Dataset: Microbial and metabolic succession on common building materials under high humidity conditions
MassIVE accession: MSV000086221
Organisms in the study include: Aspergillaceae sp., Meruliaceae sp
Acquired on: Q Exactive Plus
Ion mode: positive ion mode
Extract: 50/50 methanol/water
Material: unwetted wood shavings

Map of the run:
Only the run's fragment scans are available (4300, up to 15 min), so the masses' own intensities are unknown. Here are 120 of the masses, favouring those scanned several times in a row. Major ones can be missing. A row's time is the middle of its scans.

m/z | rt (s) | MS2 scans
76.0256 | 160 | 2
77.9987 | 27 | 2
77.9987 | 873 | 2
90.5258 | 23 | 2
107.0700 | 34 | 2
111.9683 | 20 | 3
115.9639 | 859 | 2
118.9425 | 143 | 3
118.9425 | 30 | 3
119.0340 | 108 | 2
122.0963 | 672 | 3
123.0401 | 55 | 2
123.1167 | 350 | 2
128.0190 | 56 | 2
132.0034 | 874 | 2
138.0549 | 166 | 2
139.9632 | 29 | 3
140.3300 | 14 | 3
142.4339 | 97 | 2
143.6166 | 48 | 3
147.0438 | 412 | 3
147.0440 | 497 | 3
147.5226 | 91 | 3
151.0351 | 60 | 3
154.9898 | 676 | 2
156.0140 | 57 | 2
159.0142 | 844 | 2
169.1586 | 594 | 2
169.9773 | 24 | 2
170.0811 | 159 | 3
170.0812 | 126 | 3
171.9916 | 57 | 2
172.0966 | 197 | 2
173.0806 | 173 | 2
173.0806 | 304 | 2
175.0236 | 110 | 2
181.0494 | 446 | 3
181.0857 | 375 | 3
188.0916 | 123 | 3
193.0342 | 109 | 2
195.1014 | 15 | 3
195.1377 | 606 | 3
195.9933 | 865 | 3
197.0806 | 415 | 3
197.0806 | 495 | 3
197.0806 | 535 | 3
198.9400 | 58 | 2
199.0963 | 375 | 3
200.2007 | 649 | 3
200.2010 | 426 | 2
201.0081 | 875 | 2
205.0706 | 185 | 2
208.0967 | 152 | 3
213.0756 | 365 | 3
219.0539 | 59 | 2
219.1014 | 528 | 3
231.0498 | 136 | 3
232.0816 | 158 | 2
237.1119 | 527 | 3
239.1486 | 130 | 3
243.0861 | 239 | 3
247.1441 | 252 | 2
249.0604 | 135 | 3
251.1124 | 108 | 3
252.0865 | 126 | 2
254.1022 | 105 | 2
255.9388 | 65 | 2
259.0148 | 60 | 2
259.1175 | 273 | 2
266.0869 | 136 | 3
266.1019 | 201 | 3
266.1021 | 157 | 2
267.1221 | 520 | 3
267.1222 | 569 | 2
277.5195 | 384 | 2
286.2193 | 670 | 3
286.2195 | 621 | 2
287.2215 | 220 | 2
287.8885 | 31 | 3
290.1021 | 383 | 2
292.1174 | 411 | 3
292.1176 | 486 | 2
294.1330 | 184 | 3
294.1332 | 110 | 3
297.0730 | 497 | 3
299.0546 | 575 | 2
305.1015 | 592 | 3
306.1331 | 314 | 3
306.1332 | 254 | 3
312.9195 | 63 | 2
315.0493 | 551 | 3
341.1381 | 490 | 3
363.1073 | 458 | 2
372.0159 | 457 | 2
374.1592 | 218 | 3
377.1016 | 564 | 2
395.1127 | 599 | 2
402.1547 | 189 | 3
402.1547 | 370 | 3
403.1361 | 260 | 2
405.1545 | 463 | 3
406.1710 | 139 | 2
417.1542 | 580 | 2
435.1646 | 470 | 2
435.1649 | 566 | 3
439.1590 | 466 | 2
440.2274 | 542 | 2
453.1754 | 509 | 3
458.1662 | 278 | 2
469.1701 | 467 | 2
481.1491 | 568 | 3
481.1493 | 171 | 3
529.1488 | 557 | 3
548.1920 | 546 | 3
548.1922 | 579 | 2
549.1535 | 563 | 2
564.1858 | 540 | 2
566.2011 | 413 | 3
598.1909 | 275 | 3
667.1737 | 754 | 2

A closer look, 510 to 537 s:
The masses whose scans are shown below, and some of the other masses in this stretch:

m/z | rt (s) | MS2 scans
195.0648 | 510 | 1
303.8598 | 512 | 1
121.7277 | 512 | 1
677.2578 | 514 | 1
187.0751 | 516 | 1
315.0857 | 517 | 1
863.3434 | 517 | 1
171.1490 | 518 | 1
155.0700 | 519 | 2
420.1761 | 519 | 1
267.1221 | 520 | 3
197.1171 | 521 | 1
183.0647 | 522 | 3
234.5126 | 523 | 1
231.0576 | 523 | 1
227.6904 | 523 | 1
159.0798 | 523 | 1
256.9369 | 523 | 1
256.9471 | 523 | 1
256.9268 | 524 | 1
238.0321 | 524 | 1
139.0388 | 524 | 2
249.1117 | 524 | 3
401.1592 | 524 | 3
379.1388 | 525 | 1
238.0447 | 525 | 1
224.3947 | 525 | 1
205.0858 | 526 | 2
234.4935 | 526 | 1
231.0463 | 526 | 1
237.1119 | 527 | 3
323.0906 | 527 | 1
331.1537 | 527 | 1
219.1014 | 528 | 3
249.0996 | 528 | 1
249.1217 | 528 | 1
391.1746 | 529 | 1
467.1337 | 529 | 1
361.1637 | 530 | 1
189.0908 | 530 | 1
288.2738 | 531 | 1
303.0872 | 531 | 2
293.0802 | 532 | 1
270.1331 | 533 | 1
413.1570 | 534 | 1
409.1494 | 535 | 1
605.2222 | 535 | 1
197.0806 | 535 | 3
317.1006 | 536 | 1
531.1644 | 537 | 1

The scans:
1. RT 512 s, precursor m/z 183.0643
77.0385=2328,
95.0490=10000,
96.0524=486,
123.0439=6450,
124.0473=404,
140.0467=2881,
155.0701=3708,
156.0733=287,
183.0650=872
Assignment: Likely formula C9H10O4 ([M+H]+, ion C9H11O4+).
Possible structures for C9H10O4 [M+H]+ (probability):
  Syringaldehyde, COc1cc(C=O)cc(OC)c1O, p=28%
  5-hydroxy-2,4-dimethoxybenzaldehyde, COc1cc(OC)c(C=O)cc1O, p=3%
  4-hydroxy-2,5-dimethoxybenzaldehyde, COc1cc(C=O)c(OC)cc1O, p=3%
  something else, p=66%
Assigned peaks:
  77.0385 = C6H5+
  95.0490 = C6H7O+ (loss of C3H4O3)
  123.0439 = C7H7O2+ (loss of C2H4O2)
  140.0467 = C7H8O3+•
  155.0701 = C8H11O3+ (loss of CO)
  183.0650 = C9H11O4+ precursor

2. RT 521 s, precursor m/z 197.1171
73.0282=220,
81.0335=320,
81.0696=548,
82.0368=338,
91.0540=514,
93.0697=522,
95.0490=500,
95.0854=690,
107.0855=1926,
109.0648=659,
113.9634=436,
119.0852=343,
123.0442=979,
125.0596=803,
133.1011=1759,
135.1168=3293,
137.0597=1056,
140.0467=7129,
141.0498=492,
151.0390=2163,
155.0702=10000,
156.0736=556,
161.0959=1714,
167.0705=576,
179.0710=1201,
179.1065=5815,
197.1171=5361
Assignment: Composition C11H17O3+; not identified further.
Assigned peaks:
  81.0696 = C6H9+
  91.0540 = C7H7+
  93.0697 = C7H9+
  95.0490 = C6H7O+
  95.0854 = C7H11+
  107.0855 = C8H11+ (loss of C3H6O3)
  109.0648 = C7H9O+ (loss of C4H8O2)
  123.0442 = C7H7O2+ (loss of C4H10O)
  125.0596 = C7H9O2+ (loss of C4H8O)
  133.1011 = C10H13+ (loss of CH2O2 + H2O)
  135.1168 = C10H15+ (loss of CH2O3)
  137.0597 = C8H9O2+ (loss of C3H8O)
  140.0467 = C7H8O3+•
  155.0702 = C8H11O3+ (loss of C3H6)
  161.0959 = C11H13O+ (loss of 2 H2O)
  167.0705 = C9H11O3+ (loss of C2H6)
  179.1065 = C11H15O2+ (loss of H2O)
  197.1171 = C11H17O3+ precursor

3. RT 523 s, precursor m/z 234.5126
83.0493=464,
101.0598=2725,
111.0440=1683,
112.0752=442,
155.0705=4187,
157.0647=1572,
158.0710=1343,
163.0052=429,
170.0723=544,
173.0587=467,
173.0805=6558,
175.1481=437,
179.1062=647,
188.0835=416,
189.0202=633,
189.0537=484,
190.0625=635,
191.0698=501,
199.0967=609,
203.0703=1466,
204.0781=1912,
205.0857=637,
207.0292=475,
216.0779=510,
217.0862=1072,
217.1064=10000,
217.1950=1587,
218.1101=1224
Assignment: Formula: undetermined. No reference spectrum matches.

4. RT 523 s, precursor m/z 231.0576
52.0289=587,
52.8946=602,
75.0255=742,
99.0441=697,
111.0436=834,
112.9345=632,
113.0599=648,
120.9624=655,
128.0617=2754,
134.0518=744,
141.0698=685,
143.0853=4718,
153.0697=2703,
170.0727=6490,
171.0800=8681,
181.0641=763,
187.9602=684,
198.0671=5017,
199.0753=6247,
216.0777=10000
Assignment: Low-mass fragments fit 143.0853 C11H11+, 141.0698 C11H9+. Formula: undetermined. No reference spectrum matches.

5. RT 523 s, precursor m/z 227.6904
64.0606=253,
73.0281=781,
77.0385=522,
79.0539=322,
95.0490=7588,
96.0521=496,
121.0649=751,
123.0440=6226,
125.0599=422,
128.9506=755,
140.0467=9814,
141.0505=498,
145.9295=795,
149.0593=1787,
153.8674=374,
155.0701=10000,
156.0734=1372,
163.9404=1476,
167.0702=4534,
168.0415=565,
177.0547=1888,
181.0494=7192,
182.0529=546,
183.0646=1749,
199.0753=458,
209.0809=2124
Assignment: Formula: undetermined. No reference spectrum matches.

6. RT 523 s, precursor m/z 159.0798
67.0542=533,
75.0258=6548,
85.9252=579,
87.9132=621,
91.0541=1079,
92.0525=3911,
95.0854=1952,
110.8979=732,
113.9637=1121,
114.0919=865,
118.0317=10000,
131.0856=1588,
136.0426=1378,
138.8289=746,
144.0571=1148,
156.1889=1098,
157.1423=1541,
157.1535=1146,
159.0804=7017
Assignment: Ion formula probably C11H11O+. May be an in-source fragment. Some main peaks are unassigned, so the spectrum may be mixed.

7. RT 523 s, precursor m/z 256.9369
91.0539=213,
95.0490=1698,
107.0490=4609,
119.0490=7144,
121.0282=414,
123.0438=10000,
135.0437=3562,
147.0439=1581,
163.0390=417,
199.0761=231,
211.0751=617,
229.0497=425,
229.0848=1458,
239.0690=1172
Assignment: Formula: undetermined. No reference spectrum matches.

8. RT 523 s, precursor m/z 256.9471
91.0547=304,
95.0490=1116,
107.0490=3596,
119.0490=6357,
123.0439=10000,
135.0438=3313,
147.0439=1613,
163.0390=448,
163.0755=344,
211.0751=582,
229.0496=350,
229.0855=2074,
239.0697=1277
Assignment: Formula: undetermined. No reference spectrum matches.

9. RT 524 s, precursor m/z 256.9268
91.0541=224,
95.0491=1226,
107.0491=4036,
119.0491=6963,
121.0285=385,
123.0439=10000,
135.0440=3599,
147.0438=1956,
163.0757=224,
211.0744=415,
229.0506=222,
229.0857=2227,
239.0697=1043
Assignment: Formula: undetermined. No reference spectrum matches.

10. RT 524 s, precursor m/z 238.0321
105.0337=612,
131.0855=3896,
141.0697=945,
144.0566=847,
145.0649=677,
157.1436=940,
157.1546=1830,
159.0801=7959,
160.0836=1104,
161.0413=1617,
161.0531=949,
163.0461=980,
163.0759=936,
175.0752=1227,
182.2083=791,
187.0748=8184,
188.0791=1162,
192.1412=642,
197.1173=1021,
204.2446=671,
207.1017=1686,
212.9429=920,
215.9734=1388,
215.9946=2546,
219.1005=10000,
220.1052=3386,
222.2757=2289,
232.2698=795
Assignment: Formula: undetermined. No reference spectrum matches.

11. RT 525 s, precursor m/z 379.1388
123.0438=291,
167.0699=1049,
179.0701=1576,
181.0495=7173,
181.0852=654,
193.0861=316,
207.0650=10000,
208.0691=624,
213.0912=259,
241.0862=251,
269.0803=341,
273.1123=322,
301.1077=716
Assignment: Likely formula C19H22O8 ([M+H]+, ion C19H23O8+).
Possible structures for C19H22O8 [M+H]+ (probability):
  COc1cc(C(=O)C(CO)c2cc(OC)c(O)c(OC)c2)cc(OC)c1O, p=18%
  COc1cc(C(=O)C(CO)Oc2c(OC)cccc2OC)cc(OC)c1O, p=7%
  something else, p=75%
Assigned peaks:
  167.0699 = C9H11O3+
  179.0701 = C10H11O3+
  181.0495 = C9H9O4+
  181.0852 = C10H13O3+
  207.0650 = C11H11O4+
  301.1077 = C17H17O5+ (loss of C2H6O3)

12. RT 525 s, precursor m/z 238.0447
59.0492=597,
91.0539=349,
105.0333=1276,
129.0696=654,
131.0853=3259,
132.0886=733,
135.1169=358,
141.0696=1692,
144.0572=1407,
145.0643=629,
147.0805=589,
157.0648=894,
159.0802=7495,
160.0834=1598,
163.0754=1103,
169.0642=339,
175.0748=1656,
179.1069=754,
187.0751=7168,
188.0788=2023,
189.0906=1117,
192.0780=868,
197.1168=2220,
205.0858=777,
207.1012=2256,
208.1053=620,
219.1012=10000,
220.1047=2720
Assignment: Low-mass fragments fit 59.0492 C3H7O+. Formula: undetermined. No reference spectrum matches.

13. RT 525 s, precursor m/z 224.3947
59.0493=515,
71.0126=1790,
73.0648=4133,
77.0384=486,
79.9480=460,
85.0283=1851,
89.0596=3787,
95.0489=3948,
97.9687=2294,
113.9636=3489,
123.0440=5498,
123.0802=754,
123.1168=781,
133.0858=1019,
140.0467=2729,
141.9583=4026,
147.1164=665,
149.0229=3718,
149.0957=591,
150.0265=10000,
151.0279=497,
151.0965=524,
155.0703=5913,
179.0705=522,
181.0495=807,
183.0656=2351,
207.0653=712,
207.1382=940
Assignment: Formula: undetermined. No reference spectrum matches.

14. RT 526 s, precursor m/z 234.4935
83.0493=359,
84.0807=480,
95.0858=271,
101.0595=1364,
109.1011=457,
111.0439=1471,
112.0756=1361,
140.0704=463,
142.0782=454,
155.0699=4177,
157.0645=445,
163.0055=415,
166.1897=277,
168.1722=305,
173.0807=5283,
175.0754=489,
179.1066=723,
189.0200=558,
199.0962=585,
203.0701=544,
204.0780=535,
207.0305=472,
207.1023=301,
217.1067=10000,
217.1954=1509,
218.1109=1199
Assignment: Formula: undetermined. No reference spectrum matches.

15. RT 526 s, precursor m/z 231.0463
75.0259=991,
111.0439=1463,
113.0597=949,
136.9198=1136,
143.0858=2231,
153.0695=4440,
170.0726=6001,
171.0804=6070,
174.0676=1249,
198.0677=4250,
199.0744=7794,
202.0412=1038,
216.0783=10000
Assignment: Low-mass fragments fit 143.0858 C11H11+. Formula: undetermined. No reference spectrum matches.

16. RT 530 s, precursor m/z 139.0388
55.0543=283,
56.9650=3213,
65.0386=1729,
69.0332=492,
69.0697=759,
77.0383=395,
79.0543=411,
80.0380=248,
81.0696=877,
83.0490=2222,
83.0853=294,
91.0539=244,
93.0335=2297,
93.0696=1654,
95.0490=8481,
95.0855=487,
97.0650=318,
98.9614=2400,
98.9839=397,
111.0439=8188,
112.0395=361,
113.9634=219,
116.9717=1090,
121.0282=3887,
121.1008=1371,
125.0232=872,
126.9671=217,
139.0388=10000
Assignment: Composition C7H7O3+; not identified further.
Assigned peaks:
  65.0386 = C5H5+ (loss of C2H2O3)
  69.0332 = C4H5O+ (loss of C3H2O2)
  77.0383 = C6H5+ (loss of CH2O3)
  83.0490 = C5H7O+ (loss of C2O2)
  93.0335 = C6H5O+ (loss of CH2O2)
  95.0490 = C6H7O+ (loss of CO2)
  111.0439 = C6H7O2+ (loss of CO)
  121.0282 = C7H5O2+ (loss of H2O)
  125.0232 = C6H5O3+ (loss of CH2)
  139.0388 = C7H7O3+ precursor

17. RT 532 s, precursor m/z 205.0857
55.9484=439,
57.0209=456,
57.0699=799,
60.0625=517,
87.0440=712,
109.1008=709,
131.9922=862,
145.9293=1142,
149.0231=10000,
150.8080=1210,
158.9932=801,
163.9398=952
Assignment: Composition C12H13O3+; not identified further.
Possible structures for C12H14O4 [M+H-H2O]+ (probability):
  Diethyl phthalate, CCOC(=O)c1ccccc1C(=O)OCC, p=24%
  Monobutyl phthalate, CCCCOC(=O)c1ccccc1C(=O)O, p=7%
  something else, p=69%
Assigned peaks:
  57.0699 = C4H9+
  87.0440 = C4H7O2+
  149.0231 = C8H5O3+ (loss of C4H8)

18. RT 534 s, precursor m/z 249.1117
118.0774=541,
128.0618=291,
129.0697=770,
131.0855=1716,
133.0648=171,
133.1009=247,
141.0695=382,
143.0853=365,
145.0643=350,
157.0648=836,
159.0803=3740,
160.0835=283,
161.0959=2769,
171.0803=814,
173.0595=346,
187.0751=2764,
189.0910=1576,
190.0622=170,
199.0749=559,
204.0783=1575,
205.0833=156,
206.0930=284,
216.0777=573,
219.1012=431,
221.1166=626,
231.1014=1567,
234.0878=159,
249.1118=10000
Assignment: Composition C14H17O4+; not identified further.
Assigned peaks:
  118.0774 = C9H10+•
  129.0697 = C10H9+
  131.0855 = C10H11+
  133.0648 = C9H9O+
  133.1009 = C10H13+
  141.0695 = C11H9+
  143.0853 = C11H11+
  145.0643 = C10H9O+
  157.0648 = C11H9O+ (loss of C3H8O3)
  159.0803 = C11H11O+ (loss of C3H6O3)
  161.0959 = C11H13O+ (loss of C3H4O3)
  171.0803 = C12H11O+ (loss of C2H6O3)
  173.0595 = C11H9O2+ (loss of C3H8O2)
  187.0751 = C12H11O2+ (loss of C2H6O2)
  189.0910 = C12H13O2+ (loss of C2H4O2)
  199.0749 = C13H11O2+
  204.0783 = C12H12O3+•
  216.0777 = C13H12O3+•
  219.1012 = C13H15O3+ (loss of CH2O)
  221.1166 = C13H17O3+ (loss of CO)
  231.1014 = C14H15O3+ (loss of H2O)
  249.1118 = C14H17O4+ precursor

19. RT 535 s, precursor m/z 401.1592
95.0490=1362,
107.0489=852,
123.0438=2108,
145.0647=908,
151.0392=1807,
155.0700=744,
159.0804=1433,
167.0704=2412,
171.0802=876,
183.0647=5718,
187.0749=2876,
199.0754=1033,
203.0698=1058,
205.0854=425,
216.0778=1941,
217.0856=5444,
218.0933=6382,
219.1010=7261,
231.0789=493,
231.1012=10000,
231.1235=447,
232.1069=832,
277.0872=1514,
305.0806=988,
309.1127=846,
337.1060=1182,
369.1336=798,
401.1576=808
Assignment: Composition C22H25O7+; not identified further.
Possible structures for C22H26O8 [M+H-H2O]+ (probability):
  COc1cc2c(c(OC)c1O)C1c3c(cc(OC)c(O)c3OC)OCC(C2)C1CO, p=7%
  syringaresinol, COc1cc(C2OCC3C(c4cc(OC)c(O)c(OC)c4)OCC23)cc(OC)c1O, p=5%
  something else, p=88%
Assigned peaks:
  95.0490 = C6H7O+
  107.0489 = C7H7O+
  123.0438 = C7H7O2+
  145.0647 = C10H9O+
  151.0392 = C8H7O3+
  155.0700 = C8H11O3+
  159.0804 = C11H11O+
  167.0704 = C9H11O3+
  171.0802 = C12H11O+
  183.0647 = C9H11O4+
  187.0749 = C12H11O2+
  199.0754 = C13H11O2+
  203.0698 = C12H11O3+
  205.0854 = C12H13O3+
  216.0778 = C13H12O3+•
  217.0856 = C13H13O3+
  218.0933 = C13H14O3+•
  219.1010 = C13H15O3+
  231.1012 = C14H15O3+
  305.0806 = C19H13O4+
  309.1127 = C19H17O4+ (loss of C3H8O3)
  337.1060 = C20H17O5+
  369.1336 = C21H21O6+ (loss of CH4O)
  401.1576 = C22H25O7+ precursor

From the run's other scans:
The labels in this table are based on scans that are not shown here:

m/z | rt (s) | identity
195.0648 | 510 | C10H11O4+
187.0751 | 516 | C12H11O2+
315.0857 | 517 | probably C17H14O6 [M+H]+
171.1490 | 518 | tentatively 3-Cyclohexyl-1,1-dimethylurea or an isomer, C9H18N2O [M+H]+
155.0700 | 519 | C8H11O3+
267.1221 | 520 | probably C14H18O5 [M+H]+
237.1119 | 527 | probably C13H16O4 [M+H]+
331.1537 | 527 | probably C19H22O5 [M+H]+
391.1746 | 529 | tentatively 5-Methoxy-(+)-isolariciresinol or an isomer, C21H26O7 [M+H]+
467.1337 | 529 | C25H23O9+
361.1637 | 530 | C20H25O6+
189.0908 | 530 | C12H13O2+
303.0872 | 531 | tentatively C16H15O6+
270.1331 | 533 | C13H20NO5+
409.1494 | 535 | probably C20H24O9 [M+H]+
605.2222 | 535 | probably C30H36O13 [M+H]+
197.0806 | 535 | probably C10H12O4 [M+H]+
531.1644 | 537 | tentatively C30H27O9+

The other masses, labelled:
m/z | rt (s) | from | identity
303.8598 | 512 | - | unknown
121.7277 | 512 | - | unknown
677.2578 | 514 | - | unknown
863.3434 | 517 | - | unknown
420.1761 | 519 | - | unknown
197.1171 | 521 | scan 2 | C11H17O3+
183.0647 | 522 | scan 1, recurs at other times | probably C9H10O4 [M+H]+ (perhaps background, or a peak's tail)
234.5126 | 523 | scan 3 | unknown
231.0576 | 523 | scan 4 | unknown
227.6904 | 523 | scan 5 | unknown
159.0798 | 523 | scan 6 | tentatively C11H11O+ (the spectrum may be mixed)
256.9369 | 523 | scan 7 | unknown
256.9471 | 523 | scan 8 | unknown
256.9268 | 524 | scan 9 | unknown
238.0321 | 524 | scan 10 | unknown
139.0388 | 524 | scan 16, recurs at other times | C7H7O3+ (perhaps background, or a peak's tail)
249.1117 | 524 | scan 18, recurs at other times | C14H17O4+ (perhaps background, or a peak's tail)
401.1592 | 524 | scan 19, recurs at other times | C22H25O7+ (perhaps background, or a peak's tail)
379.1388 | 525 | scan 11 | probably C19H22O8 [M+H]+
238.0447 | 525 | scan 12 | unknown
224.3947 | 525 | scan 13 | unknown
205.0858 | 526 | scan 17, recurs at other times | C12H13O3+ (perhaps background, or a peak's tail)
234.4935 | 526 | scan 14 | unknown
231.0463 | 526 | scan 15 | unknown
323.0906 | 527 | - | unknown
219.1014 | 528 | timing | probably [M+H-H2O]+ of the molecule that gives 237.1119 (C13H16O4)
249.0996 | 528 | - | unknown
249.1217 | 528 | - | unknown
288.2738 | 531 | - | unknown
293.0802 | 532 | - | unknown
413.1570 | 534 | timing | probably [M+Na]+ of the molecule that gives 391.1746 (tentatively 5-Methoxy-(+)-isolariciresinol or an isomer)
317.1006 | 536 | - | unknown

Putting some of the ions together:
- At 527 s, 2 masses probably come from one molecule, C13H16O4: 237.1119 [M+H]+ and 219.1014 [M+H-H2O]+.
- At 529 s, 2 masses probably come from one molecule, tentatively 5-Methoxy-(+)-isolariciresinol or an isomer (C21H26O7): 391.1746 [M+H]+ and 413.1570 [M+Na]+.